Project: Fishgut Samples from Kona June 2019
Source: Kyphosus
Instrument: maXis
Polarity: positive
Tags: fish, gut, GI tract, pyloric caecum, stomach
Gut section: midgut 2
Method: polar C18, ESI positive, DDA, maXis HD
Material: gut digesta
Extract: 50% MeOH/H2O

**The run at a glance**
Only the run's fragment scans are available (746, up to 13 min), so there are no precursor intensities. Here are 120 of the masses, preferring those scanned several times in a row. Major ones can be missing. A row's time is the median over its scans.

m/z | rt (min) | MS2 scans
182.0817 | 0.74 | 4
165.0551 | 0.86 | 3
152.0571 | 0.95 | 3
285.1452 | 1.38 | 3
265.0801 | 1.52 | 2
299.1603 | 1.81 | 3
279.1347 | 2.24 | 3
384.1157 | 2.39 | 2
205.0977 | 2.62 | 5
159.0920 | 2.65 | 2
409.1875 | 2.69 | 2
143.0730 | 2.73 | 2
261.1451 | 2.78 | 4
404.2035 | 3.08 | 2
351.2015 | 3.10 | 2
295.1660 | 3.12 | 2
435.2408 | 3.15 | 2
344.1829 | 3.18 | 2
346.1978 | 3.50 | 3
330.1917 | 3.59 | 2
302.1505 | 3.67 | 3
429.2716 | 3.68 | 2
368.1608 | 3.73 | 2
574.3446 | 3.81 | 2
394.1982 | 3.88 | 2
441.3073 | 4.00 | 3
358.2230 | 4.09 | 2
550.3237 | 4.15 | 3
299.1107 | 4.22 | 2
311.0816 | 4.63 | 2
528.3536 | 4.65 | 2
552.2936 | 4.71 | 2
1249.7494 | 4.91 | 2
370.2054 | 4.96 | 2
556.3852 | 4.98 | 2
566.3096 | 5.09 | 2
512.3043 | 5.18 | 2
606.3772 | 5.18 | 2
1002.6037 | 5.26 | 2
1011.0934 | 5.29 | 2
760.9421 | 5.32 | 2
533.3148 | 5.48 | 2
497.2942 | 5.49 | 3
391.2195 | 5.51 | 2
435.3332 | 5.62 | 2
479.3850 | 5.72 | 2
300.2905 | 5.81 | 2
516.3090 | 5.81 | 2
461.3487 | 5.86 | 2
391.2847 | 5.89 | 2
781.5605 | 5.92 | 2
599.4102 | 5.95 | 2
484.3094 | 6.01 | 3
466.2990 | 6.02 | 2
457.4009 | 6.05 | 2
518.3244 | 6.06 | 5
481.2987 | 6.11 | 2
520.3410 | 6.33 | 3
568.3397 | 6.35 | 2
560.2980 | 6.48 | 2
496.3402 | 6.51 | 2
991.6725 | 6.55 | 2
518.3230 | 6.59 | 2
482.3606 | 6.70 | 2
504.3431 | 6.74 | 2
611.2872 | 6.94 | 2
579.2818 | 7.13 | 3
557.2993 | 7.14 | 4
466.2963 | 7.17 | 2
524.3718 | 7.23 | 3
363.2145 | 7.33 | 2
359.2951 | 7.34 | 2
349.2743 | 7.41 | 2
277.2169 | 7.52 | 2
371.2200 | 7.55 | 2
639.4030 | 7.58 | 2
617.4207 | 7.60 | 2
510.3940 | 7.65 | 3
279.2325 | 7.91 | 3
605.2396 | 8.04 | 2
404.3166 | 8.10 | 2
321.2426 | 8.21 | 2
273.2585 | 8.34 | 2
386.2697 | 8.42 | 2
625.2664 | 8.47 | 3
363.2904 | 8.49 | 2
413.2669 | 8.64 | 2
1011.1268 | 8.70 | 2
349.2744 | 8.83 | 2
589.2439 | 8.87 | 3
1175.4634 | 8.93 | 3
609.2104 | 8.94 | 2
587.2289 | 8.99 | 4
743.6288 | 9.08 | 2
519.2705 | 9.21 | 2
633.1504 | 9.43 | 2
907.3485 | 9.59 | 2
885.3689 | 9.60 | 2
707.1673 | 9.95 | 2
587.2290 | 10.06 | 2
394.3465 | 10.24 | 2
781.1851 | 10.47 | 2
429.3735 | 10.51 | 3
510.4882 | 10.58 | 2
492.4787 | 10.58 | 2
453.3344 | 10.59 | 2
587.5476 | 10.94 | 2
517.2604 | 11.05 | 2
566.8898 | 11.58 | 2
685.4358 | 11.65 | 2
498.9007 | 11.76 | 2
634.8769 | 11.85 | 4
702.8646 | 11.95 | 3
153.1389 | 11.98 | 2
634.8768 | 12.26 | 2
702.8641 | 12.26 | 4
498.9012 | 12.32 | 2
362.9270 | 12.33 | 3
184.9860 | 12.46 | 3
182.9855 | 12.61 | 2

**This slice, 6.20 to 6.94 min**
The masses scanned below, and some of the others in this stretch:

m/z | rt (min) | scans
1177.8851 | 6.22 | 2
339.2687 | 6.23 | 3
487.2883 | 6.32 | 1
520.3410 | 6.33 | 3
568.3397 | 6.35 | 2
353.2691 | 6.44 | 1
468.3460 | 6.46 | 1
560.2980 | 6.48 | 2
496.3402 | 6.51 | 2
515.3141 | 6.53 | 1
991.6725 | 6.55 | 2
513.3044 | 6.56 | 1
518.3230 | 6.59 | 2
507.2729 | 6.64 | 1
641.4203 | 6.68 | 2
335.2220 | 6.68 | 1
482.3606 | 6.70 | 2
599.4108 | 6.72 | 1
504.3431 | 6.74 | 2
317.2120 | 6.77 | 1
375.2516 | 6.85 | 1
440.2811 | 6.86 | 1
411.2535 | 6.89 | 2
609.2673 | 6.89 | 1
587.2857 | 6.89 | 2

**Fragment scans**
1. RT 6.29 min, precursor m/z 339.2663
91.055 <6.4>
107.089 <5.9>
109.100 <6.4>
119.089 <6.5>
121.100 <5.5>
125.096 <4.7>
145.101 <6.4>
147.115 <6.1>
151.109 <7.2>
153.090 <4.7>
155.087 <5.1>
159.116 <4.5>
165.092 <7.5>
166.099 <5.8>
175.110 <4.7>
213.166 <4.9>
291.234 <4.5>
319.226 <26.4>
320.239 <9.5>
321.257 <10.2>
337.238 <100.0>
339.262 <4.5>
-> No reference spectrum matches. No formula scored well. By mass alone: 165.092 C10H13O2+, 145.101 C11H13+, 91.055 C7H7+.

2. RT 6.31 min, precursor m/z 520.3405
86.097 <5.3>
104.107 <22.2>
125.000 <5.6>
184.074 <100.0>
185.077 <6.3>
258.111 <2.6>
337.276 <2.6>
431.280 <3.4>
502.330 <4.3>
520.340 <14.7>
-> [M+H]+ of LPC 18:2, C26H50NO7P (rule-based lipid annotation).
Annotated peaks: 86.097 = C5H12N+; 104.107 = C5H14NO+; 125.000 = C2H6O4P+; 184.074 = C5H15NO4P+; 502.330 = C26H49NO6P+ loss of H2O; 520.340 = precursor

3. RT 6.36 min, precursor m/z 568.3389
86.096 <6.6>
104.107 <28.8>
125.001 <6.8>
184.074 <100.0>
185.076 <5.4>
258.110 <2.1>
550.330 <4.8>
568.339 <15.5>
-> Lipid: LPC 22:6 (C30H50NO7P, [M+H]+).
Annotated peaks: 86.096 = C5H12N+; 104.107 = C5H14NO+; 125.001 = C2H6O4P+; 184.074 = C5H15NO4P+; 550.330 = C30H49NO6P+ loss of H2O; 568.339 = precursor

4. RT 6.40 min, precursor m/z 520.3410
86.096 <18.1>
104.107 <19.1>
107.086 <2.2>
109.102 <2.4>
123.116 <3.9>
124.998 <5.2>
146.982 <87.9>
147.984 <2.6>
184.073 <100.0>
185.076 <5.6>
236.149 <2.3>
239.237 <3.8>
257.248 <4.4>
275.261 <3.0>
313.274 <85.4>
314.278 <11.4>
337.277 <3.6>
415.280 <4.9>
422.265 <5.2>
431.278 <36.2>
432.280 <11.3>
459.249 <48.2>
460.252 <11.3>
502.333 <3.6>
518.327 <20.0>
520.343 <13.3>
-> A weak lead: LPC 18:2, C26H50NO7P, [M+H]+.
Annotated peaks: 86.096 = C5H12N+; 104.107 = C5H14NO+; 184.073 = C5H15NO4P+; 257.248 = C16H33O2+; 313.274 = C19H37O3+; 422.265 = C20H41NO6P+ loss of C6H10O; 520.343 = precursor

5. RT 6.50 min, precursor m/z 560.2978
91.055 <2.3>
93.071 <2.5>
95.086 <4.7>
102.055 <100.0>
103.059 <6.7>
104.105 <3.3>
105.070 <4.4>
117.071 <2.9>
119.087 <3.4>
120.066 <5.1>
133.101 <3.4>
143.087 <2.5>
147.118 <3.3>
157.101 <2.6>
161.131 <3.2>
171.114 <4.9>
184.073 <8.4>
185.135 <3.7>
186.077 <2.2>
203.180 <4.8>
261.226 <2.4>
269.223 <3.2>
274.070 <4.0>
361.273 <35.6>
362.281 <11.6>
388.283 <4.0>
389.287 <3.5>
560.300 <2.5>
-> Likely formula C27H46NO9P ([M+H]+, ion C27H47NO9P+).
Chance of each structure for C27H46NO9P [M+H]+: 0.05 CCCCCC=CCC=CCC=CCC=CCCCC(=O)OC(CO)COP(=O)(O)OCCNCC(=O)O (in silico); 0.05 CCCCCC=CCC=CCC=CCC=CCCCC(=O)OC(CO)COP(=O)(O)OCC(N)C(=O)OC (in silico); 0.90 other
Annotated peaks: 95.086 = C7H11+; 102.055 = C4H8NO2+; 105.070 = C8H9+; 120.066 = C4H10NO3+; 184.073 = C5H15NO4P+; 203.180 = C15H23+; 361.273 = C23H37O3+ loss of C4H10NO6P; 362.281 = C19H41NO3P+ loss of C8H6O6; 560.300 = precursor

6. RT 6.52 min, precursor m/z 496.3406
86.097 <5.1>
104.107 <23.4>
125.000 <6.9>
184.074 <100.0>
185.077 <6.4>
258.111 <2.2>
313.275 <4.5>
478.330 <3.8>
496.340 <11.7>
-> [M+H]+ of LPC 16:0, C24H50NO7P (rule-based lipid annotation). The spectrum gives chain length, not branching or attachment site.
Annotated peaks: 86.097 = C5H12N+; 104.107 = C5H14NO+; 125.000 = C2H6O4P+; 184.074 = C5H15NO4P+; 313.275 = C19H37O3+ loss of C5H14NO4P; 496.340 = precursor

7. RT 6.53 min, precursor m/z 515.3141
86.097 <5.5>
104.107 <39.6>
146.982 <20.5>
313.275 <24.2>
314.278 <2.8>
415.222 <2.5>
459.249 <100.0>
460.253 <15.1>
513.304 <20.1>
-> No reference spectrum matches. No formula scored well. By mass alone: 104.107 C5H14NO+, 86.097 C5H12N+. Often a marker: 104.107 (choline); isomers are possible.

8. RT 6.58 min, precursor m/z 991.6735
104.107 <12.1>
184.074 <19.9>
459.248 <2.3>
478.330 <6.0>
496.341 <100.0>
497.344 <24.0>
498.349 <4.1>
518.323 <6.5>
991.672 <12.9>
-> Appears at about the same time as scan 6, and the two masses fit one molecule, C24H50NO7P, as [M+H]+ there and [2M+H]+ here. So this ion is probably C48H101N2O14P2+.
Annotated peaks: 104.107 = C5H14NO+; 184.074 = C5H15NO4P+; 478.330 = C24H49NO6P+; 991.672 = precursor

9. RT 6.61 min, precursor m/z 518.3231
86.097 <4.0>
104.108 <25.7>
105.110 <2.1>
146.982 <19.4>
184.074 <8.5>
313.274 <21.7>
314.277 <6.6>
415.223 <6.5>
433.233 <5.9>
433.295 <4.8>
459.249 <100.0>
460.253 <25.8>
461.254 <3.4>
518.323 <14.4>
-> Tentative: LPC 16:0 (C24H50NO7P, [M+Na]+).
Annotated peaks: 86.097 = C5H12N+; 104.108 = C5H14NO+; 146.982 = C2H5NaO4P+; 313.274 = C19H37O3+; 415.223 = C19H37NaO6P+ loss of C5H13NO; 459.249 = C21H41NaO7P+ loss of C3H9N; 518.323 = precursor

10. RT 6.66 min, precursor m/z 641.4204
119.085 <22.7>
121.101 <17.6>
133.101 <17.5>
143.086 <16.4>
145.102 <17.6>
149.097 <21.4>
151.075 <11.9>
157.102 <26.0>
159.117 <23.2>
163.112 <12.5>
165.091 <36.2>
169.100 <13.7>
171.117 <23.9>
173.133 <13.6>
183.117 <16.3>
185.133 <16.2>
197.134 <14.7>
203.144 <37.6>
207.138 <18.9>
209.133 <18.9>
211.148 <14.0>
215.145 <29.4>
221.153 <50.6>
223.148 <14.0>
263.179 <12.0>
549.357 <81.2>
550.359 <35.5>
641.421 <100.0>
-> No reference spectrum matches. Tentative formulas, best first: C42H57O5+ 0.58. The first would be C42H56O5 as [M+H]+. Under C42H57O5+: assigned product ions: 549.357 C35H49O5+, 263.179 C20H23+, 223.148 C17H19+, 221.153 C14H21O2+, 211.148 C16H19+, 209.133 C16H17+, 207.138 C13H19O2+, 203.144 C14H19O+, 197.134 C15H17+, 185.133 C14H17+, 183.117 C14H15+, 173.133 C13H17+, 171.117 C13H15+, 165.091 C10H13O2+, 163.112 C11H15O+, 159.117 C12H15+, 157.102 C12H13+, 151.075 C9H11O2+, 149.097 C10H13O+, 145.102 C11H13+, 143.086 C11H11+, 133.101 C10H13+, 121.101 C9H13+, 119.085 C9H11+.

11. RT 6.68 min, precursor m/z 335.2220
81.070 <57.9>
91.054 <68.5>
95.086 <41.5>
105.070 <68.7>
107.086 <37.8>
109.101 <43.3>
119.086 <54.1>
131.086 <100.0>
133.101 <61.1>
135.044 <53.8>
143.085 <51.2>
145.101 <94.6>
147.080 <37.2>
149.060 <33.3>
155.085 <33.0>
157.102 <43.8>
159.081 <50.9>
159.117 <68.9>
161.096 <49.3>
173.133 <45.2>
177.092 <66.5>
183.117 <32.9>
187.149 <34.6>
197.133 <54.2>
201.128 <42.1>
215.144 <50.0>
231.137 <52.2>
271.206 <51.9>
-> The ion is C20H31O4+.
Annotated peaks: 81.070 = C6H9+; 91.054 = C7H7+; 95.086 = C7H11+; 105.070 = C8H9+; 107.086 = C8H11+; 109.101 = C8H13+; 119.086 = C9H11+; 131.086 = C10H11+; 133.101 = C10H13+; 135.044 = C8H7O2+; 143.085 = C11H11+ loss of C9H20O4; 145.101 = C11H13+ loss of C9H18O4; 147.080 = C10H11O+ loss of C10H20O3; 149.060 = C9H9O2+ loss of C11H22O2; 155.085 = C12H11+; 157.102 = C12H13+ loss of C8H18O4; 159.081 = C11H11O+ loss of C9H20O3; 159.117 = C12H15+ loss of C8H16O4; 161.096 = C11H13O+ loss of C9H18O3; 173.133 = C13H17+ loss of C7H14O4; 177.092 = C11H13O2+ loss of C9H18O2; 183.117 = C14H15+; 187.149 = C14H19+ loss of C6H12O4; 201.128 = C14H17O+ loss of C6H14O3; 215.144 = C15H19O+ loss of C5H12O3; 231.137 = C15H19O2+ loss of C5H12O2; 271.206 = C19H27O+ loss of CH2O2 + H2O

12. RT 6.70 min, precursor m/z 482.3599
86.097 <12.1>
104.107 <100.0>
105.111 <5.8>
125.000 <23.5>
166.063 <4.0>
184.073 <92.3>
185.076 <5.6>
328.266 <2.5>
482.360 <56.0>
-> Probably LPC O-16:0, C24H52NO6P, as [M+H]+.
Annotated peaks: 86.097 = C5H12N+; 104.107 = C5H14NO+; 125.000 = C2H6O4P+; 166.063 = C5H13NO3P+; 184.073 = C5H15NO4P+; 482.360 = precursor

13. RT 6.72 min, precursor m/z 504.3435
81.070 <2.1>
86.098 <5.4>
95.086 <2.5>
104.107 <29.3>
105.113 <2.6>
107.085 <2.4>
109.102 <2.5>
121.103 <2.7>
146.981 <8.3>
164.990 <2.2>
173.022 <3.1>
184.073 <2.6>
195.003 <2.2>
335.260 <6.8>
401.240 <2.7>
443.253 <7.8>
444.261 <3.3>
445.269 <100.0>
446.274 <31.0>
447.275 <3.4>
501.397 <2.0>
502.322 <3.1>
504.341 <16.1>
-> Elutes with scan 12, and together they fit one molecule, C24H52NO6P, as [M+H]+ there and [M+Na]+ here. A weak lead: LPC O-16:0, C24H52NO6P, [M+Na]+.
Annotated peaks: 104.107 = C5H14NO+; 146.981 = C2H5NaO4P+; 335.260 = C21H35O3+; 445.269 = C21H43NaO6P+ loss of C3H9N; 504.341 = precursor

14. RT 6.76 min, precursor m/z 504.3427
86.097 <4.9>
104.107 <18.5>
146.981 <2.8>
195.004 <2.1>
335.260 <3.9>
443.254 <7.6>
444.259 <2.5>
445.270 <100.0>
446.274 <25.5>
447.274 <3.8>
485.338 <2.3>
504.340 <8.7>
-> Appears at about the same time as scan 12, and together they fit one molecule, C24H52NO6P, as [M+H]+ there and [M+Na]+ here. A weak lead: LPC O-16:0, C24H52NO6P, [M+Na]+.
Annotated peaks: 86.097 = C5H12N+; 104.107 = C5H14NO+; 445.270 = C21H43NaO6P+ loss of C3H9N; 504.340 = precursor

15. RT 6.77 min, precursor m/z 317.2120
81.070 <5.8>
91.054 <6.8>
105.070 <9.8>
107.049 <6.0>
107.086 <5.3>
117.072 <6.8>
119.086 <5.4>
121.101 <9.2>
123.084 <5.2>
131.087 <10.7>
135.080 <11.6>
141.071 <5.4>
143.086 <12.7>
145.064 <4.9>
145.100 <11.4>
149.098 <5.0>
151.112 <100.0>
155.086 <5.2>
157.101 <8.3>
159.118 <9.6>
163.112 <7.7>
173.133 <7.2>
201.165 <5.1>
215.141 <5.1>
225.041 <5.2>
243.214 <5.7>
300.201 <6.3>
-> Likely formula C20H28O3 ([M+H]+, ion C20H29O3+).
Chance of each structure for C20H28O3 [M+H]+: 0.22 Cinerin i, CC=CCC1=C(C)C(OC(=O)C2C(C=C(C)C)C2(C)C)CC1=O; 0.07 CC(C=CC=C(C)CC(=O)C1=C(C)CCCC1(C)C)=CC(=O)O; 0.71 other
Annotated peaks: 81.070 = C6H9+; 91.054 = C7H7+; 105.070 = C8H9+; 107.049 = C7H7O+; 107.086 = C8H11+; 119.086 = C9H11+ loss of C11H18O3; 121.101 = C9H13+ loss of C11H16O3; 131.087 = C10H11+ loss of C10H18O3; 135.080 = C9H11O+ loss of C11H18O2; 143.086 = C11H11+ loss of C9H18O3; 151.112 = C10H15O+ loss of C10H14O2; 155.086 = C12H11+ loss of C8H18O3; 157.101 = C12H13+ loss of C8H16O3; 159.118 = C12H15+ loss of C8H14O3; 163.112 = C11H15O+ loss of C9H14O2; 173.133 = C13H17+ loss of C7H12O3; 201.165 = C15H21+ loss of C5H8O3

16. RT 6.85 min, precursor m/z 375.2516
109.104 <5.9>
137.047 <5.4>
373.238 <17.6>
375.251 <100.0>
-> Best ion formula, uncertain: C21H36NaO4+. This ion alone may not settle the call.

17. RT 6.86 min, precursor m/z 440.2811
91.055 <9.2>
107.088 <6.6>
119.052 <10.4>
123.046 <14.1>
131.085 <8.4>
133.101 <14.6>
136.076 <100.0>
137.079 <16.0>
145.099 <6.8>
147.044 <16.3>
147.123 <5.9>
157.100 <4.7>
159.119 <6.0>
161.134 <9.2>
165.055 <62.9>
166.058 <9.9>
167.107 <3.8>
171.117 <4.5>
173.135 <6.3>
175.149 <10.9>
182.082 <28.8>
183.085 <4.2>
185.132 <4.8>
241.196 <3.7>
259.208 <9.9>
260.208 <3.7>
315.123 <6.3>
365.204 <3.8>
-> Likely formula C27H37NO4 ([M+H]+, ion C27H38NO4+).
Annotated peaks: 91.055 = C7H7+; 131.085 = C10H11+; 133.101 = C10H13+; 136.076 = C8H10NO+; 147.044 = C9H7O2+; 161.134 = C12H17+; 165.055 = C9H9O3+; 171.117 = C13H15+; 175.149 = C13H19+; 182.082 = C9H12NO3+; 185.132 = C14H17+

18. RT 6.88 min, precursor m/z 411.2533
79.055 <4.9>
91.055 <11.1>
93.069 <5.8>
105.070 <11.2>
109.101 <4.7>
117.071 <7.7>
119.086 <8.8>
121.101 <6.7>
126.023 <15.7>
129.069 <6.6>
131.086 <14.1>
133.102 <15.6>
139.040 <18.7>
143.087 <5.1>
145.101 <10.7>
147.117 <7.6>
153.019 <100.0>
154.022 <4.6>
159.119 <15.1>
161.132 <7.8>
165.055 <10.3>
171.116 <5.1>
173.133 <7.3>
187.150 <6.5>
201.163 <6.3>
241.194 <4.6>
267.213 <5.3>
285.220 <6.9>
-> Tentatively CCC=CCC=CCC=CCC=CCC=CCCCC(=O)c1c(O)cc(O)cc1O or a related isomer (C26H34O4, [M+H]+).
Chance of each structure: 0.48 CCC=CCC=CCC=CCC=CCC=CCCCC(=O)c1c(O)cc(O)cc1O as [M+H]+; 0.03 CCCC(O)CC=CCC=CCC=CCC=CCCCC(=O)c1c(O)cc(O)cc1O as [M+H-H2O]+; 0.49 other
Annotated peaks: 79.055 = C6H7+; 91.055 = C7H7+; 93.069 = C7H9+; 105.070 = C8H9+; 109.101 = C8H13+; 119.086 = C9H11+; 121.101 = C9H13+; 129.069 = C10H9+; 131.086 = C10H11+; 133.102 = C10H13+; 139.040 = C7H7O3+; 145.101 = C11H13+; 147.117 = C11H15+; 153.019 = C7H5O4+; 161.132 = C12H17+; 165.055 = C9H9O3+; 173.133 = C13H17+; 201.163 = C15H21+; 241.194 = C18H25+ loss of C8H10O4

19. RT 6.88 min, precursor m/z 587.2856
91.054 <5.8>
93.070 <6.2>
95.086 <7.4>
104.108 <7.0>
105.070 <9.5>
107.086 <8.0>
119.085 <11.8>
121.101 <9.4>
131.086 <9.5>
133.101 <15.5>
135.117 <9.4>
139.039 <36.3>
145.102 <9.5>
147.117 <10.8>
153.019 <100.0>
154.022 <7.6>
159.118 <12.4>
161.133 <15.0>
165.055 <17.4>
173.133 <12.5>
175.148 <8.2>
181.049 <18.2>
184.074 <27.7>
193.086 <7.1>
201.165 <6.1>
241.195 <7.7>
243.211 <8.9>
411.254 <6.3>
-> The ion is C32H43O10+.
Annotated peaks: 91.054 = C7H7+; 93.070 = C7H9+; 95.086 = C7H11+; 105.070 = C8H9+; 107.086 = C8H11+; 119.085 = C9H11+; 121.101 = C9H13+; 131.086 = C10H11+; 133.101 = C10H13+; 135.117 = C10H15+; 139.039 = C7H7O3+; 145.102 = C11H13+; 147.117 = C11H15+; 153.019 = C7H5O4+; 159.118 = C12H15+; 161.133 = C12H17+; 165.055 = C9H9O3+; 173.133 = C13H17+; 175.148 = C13H19+; 181.049 = C9H9O4+; 193.086 = C11H13O3+; 201.165 = C15H21+; 241.195 = C18H25+; 243.211 = C18H27+; 411.254 = C26H35O4+ loss of C6H8O6

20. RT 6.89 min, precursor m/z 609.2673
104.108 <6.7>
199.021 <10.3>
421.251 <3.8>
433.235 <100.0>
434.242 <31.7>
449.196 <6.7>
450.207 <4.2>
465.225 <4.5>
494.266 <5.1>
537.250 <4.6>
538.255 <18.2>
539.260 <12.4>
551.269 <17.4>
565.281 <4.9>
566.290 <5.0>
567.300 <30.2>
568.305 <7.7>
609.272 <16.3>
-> Likely formula C32H42O10 ([M+Na]+, ion C32H42NaO10+). This scan alone may not settle the call.
Annotated peaks: 199.021 = C6H8NaO6+; 433.235 = C26H34NaO4+ loss of C6H8O6; 434.242 = C26H35NaO4+•; 465.225 = C26H34NaO6+ loss of C6H8O4; 537.250 = C31H37O8+; 539.260 = C29H40NaO8+ loss of C3H2O2; 565.281 = C31H42NaO8+ loss of CO2; 609.272 = precursor

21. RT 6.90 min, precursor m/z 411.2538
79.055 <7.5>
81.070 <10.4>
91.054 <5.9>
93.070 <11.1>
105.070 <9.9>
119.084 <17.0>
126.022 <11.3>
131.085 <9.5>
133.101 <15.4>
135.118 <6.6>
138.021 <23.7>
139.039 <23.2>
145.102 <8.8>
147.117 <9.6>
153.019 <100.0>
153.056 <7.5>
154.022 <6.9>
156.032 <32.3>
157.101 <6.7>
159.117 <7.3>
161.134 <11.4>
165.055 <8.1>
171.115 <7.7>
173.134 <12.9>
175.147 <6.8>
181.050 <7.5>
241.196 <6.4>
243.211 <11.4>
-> Tentatively CCC=CCC=CCC=CCC=CCC=CCCCC(=O)c1c(O)cc(O)cc1O or a related isomer (C26H34O4, [M+H]+).
Chance of each structure: 0.47 CCC=CCC=CCC=CCC=CCC=CCCCC(=O)c1c(O)cc(O)cc1O as [M+H]+; 0.03 CCCC(O)CC=CCC=CCC=CCC=CCCCC(=O)c1c(O)cc(O)cc1O as [M+H-H2O]+; 0.50 other
Annotated peaks: 79.055 = C6H7+; 81.070 = C6H9+; 91.054 = C7H7+; 93.070 = C7H9+; 105.070 = C8H9+; 131.085 = C10H11+; 133.101 = C10H13+; 135.118 = C10H15+; 139.039 = C7H7O3+; 145.102 = C11H13+; 147.117 = C11H15+; 153.019 = C7H5O4+; 157.101 = C12H13+; 159.117 = C12H15+; 165.055 = C9H9O3+; 181.050 = C9H9O4+; 241.196 = C18H25+ loss of C8H10O4; 243.211 = C18H27+ loss of C8H8O4

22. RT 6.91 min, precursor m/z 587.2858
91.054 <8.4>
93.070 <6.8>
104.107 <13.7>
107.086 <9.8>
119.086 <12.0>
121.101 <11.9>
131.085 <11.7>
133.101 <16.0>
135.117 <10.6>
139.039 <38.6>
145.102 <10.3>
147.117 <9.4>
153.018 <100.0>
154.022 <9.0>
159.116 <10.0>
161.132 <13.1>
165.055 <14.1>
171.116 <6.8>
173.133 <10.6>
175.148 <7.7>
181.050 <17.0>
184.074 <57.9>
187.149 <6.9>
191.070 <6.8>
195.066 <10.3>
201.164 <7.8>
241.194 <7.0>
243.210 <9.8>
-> Appears at about the same time as scan 20, and the two masses fit one molecule, C32H42O10, as [M+Na]+ there and [M+H]+ here. Going by this scan only: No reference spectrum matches. No formula scored well. By mass alone: 173.133 C13H17+, 171.116 C13H15+, 161.132 C12H17+, 159.116 C12H15+, 147.117 C11H15+, 145.102 C11H13+, 135.117 C10H15+, 133.101 C10H13+, 131.085 C10H11+, 121.101 C9H13+, 119.086 C9H11+, 107.086 C8H11+, 104.107 C5H14NO+, 93.070 C7H9+, 91.054 C7H7+.

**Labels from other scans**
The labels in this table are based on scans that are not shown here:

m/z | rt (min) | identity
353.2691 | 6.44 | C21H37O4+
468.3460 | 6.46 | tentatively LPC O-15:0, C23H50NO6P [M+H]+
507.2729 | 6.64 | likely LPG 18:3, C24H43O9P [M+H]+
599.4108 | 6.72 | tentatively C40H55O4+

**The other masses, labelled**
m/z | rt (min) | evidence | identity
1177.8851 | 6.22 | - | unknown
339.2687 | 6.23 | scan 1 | unknown
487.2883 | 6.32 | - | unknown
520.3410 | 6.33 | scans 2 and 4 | LPC 18:2, C26H50NO7P [M+H]+
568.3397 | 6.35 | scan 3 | LPC 22:6, C30H50NO7P [M+H]+
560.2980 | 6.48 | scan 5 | probably C27H46NO9P [M+H]+
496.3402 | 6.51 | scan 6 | LPC 16:0, C24H50NO7P [M+H]+
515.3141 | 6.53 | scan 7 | unknown
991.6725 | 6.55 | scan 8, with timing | probably [2M+H]+ of the molecule that gives 496.3402 (LPC 16:0)
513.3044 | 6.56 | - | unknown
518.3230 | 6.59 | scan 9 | tentatively LPC 16:0 or an isomer, C24H50NO7P [M+Na]+
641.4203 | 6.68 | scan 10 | unknown
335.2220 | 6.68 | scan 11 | C20H31O4+
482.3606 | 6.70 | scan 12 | likely LPC O-16:0, C24H52NO6P [M+H]+
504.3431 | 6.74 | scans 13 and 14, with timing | probably [M+Na]+ of the molecule that gives 482.3606 (likely LPC O-16:0)
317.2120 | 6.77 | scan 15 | probably C20H28O3 [M+H]+
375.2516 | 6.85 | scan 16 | tentatively C21H36NaO4+
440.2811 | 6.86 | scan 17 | probably C27H37NO4 [M+H]+
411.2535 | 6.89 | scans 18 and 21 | tentatively CCC=CCC=CCC=CCC=CCC=CCCCC(=O)c1c(O)cc(O)cc1O or an isomer, C26H34O4 [M+H]+
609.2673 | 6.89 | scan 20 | probably C32H42O10 [M+Na]+
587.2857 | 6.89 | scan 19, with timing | probably [M+H]+ of the molecule that gives 609.2673 (C32H42O10)

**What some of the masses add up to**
- At 6.51 min, 2 masses probably come from one molecule, LPC 16:0 (C24H50NO7P): 496.3402 [M+H]+ and 991.6725 [2M+H]+.
- At 6.70 min, 2 masses probably come from one molecule, likely LPC O-16:0 (C24H52NO6P): 482.3606 [M+H]+ and 504.3431 [M+Na]+.
- At 6.89 min, 2 masses probably come from one molecule, C32H42O10: 609.2673 [M+Na]+ and 587.2857 [M+H]+.